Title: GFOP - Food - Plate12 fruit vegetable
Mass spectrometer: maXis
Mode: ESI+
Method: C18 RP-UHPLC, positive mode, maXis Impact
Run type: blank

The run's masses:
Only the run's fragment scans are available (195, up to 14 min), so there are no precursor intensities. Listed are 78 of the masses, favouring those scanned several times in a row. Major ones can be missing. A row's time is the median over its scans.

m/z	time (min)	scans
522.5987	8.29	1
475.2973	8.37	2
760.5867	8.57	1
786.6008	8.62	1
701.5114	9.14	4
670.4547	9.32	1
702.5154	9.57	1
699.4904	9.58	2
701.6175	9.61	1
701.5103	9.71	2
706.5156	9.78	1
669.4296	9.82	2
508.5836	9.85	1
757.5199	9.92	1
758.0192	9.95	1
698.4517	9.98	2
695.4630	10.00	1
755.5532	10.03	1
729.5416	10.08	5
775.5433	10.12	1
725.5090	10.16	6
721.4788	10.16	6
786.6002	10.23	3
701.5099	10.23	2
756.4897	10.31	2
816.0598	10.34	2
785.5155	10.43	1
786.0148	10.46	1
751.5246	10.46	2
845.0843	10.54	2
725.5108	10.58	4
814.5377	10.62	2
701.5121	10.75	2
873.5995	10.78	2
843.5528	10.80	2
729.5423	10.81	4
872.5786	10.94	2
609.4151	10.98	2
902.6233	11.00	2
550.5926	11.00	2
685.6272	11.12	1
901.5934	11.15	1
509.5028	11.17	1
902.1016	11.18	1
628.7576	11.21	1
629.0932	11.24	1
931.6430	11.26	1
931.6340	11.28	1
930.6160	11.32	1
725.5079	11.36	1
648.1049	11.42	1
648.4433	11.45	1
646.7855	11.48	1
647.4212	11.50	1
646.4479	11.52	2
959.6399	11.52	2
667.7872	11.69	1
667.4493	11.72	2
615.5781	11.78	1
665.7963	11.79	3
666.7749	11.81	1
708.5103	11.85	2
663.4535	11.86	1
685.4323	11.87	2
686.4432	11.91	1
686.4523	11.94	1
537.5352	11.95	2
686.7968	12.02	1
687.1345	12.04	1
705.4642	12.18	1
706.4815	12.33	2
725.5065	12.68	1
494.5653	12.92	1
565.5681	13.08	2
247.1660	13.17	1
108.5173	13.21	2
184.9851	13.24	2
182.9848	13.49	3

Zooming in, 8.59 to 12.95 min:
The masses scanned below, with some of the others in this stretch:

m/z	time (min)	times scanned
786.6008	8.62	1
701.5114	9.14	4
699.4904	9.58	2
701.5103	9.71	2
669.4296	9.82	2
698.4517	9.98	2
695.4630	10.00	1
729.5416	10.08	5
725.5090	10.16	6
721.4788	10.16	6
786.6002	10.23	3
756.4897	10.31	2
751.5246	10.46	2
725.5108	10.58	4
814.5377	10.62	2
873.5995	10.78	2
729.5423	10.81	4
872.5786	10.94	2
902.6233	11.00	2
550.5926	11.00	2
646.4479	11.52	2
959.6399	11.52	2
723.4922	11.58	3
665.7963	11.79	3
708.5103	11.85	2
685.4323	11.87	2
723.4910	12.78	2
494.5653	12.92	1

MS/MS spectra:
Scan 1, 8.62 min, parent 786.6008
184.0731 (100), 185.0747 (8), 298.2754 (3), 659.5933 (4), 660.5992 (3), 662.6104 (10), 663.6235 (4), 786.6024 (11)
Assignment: [M+H]+ of PC 36:2, C44H84NO8P (rule-based lipid annotation).
Peaks:
  m/z 184.0731 C5H15NO4P+
  m/z 662.6104 C42H80NO4+
  m/z 786.6024 C44H85NO8P+ (precursor)

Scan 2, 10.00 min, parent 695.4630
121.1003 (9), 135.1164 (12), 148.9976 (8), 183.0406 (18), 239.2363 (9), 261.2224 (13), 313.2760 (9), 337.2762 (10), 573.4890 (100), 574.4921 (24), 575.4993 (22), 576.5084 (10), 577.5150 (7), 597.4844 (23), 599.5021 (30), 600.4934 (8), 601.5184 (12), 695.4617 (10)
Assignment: Best ion formula, uncertain: C37H69NaO8P+. This spectrum alone may not be enough to confirm it.
Peaks:
  m/z 121.1003 C9H13+
  m/z 135.1164 C10H15+
  m/z 148.9976 C2H7NaO4P+
  m/z 239.2363 C16H31O+
  m/z 261.2224 C18H29O+
  m/z 573.4890 C35H66NaO4+
  m/z 575.4993 C35H68NaO4+
  m/z 597.4844 C37H66NaO4+
  m/z 599.5021 C37H68NaO4+
  m/z 695.4617 C37H69NaO8P+ (precursor)

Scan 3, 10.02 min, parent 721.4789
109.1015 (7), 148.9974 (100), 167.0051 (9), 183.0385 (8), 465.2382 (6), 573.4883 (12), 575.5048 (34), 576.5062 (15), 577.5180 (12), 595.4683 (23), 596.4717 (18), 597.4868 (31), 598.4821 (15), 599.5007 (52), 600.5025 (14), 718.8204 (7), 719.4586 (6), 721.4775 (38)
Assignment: [M+Na]+ of C39H71O8P: CCC=CCC=CCC=CCCCCCCCC(=O)OC(COC(=O)CCCCCCCCCCCCCCC)COP(=O)(O)OCC, or an isomer much like it. Likely class: Glycerophospholipids.
Structure candidates for C39H71O8P [M+Na]+, most likely first:
  CCC=CCC=CCC=CCCCCCCCC(=O)OC(COC(=O)CCCCCCCCCCCCCCC)COP(=O)(O)OCC: 24%
  CCCC=CCC=CCCCCCCCC(=O)OC(COC(=O)CCCCCCCC=CCCCCCCCC)COP(=O)(O)OCC: 4%
  CCC=CCC=CCC=CCCCCCCCCCC(=O)OC(COC(=O)CCCCCCCCCCCCC)COP(=O)(O)OCC: 3%
  something else: 69%
Peaks:
  m/z 109.1015 C8H13+
  m/z 148.9974 C2H7NaO4P+
  m/z 465.2382 C23H39NaO6P+
  m/z 597.4868 C37H66NaO4+
  m/z 599.5007 C37H68NaO4+
  m/z 721.4775 C39H71NaO8P+ (precursor)

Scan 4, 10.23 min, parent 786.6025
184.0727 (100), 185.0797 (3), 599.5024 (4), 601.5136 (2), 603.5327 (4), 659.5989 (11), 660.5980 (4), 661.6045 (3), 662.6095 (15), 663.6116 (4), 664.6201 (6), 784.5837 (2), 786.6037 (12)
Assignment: PC 36:2, C44H84NO8P, [M+H]+; phosphatidylcholine by its class-specific fragments.
Peaks:
  m/z 184.0727 C5H15NO4P+
  m/z 603.5327 C39H71O4+
  m/z 659.5989 C43H79O4+
  m/z 662.6095 C42H80NO4+
  m/z 664.6201 C42H82NO4+
  m/z 786.6037 C44H85NO8P+ (precursor)

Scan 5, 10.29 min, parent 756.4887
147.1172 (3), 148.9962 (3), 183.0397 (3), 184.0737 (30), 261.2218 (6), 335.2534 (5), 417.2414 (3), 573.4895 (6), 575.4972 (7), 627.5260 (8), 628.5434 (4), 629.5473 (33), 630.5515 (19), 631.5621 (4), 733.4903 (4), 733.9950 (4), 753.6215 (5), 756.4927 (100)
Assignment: Small ions: 147.1172 C11H15+.

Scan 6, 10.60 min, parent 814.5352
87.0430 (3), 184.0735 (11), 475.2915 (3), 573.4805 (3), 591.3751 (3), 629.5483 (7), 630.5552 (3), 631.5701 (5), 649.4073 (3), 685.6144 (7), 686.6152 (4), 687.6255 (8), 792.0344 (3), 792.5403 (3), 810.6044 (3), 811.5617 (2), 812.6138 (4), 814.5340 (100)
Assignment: Precursor ion composition C47H77NO8P+; no structure assigned.
Peaks:
  m/z 184.0735 C5H15NO4P+
  m/z 629.5483 C41H73O4+
  m/z 630.5552 C41H74O4+•
  m/z 814.5340 C47H77NO8P+ (precursor)

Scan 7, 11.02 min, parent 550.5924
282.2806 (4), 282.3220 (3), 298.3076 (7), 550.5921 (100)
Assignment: Ion formula C37H76NO+; adduct and structure open. A better scan would help confirm this.

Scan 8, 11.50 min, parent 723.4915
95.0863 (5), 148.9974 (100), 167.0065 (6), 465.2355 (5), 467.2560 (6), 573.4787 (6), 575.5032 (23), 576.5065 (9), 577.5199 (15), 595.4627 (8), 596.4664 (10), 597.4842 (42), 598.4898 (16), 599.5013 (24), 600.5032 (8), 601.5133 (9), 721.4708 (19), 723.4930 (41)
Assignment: Tentatively CCCCCC=CCC=CCCCCCCCC(=O)OCC(COP(=O)(O)OCC)OC(=O)CCCCCCCCCCCCCCC or a related isomer (C39H73O8P, [M+Na]+). Likely class: Glycerophospholipids. A better scan would help confirm this.
Peaks:
  m/z 95.0863 C7H11+
  m/z 148.9974 C2H7NaO4P+
  m/z 465.2355 C23H39NaO6P+
  m/z 467.2560 C23H41NaO6P+
  m/z 599.5013 C37H68NaO4+
  m/z 601.5133 C37H70NaO4+
  m/z 723.4930 C39H73NaO8P+ (precursor)

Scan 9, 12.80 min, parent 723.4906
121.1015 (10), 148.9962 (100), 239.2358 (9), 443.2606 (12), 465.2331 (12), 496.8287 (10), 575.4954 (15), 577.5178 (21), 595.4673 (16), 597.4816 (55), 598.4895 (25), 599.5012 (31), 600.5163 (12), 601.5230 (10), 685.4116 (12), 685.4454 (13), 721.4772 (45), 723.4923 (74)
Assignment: Ion formula C39H73NaO8P+; adduct and structure open. A better scan would help confirm this.

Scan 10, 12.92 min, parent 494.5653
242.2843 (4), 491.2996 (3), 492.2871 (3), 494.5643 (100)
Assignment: Ion formula C34H72N+; adduct and structure open.

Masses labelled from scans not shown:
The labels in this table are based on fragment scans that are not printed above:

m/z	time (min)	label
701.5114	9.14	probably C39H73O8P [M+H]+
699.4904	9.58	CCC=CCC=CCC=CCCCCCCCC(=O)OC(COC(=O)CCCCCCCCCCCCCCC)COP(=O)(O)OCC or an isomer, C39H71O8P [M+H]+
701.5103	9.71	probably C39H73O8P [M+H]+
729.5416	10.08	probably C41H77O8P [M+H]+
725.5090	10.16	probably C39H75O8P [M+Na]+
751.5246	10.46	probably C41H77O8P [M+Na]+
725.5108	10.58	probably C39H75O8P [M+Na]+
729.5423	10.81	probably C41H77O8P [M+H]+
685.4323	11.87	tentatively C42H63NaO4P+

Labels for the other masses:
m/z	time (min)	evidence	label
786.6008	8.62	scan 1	PC 36:2, C44H84NO8P [M+H]+
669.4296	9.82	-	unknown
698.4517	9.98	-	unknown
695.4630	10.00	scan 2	tentatively C37H69NaO8P+
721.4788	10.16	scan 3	CCC=CCC=CCC=CCCCCCCCC(=O)OC(COC(=O)CCCCCCCCCCCCCCC)COP(=O)(O)OCC or an isomer, C39H71O8P [M+Na]+
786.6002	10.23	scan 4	PC 36:2, C44H84NO8P [M+H]+
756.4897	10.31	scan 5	unknown
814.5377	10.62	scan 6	C47H77NO8P+
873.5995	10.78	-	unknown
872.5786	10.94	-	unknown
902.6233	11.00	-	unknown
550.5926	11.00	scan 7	probably C37H76NO+
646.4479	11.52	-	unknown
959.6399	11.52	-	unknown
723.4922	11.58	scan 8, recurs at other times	tentatively CCCCCC=CCC=CCCCCCCCC(=O)OCC(COP(=O)(O)OCC)OC(=O)CCCCCCCCCCCCCCC or an isomer, C39H73O8P [M+Na]+ (perhaps background, or a peak's tail)
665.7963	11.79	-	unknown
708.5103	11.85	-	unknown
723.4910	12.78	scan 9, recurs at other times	probably C39H73NaO8P+ (perhaps background, or a peak's tail)
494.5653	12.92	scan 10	probably C34H72N+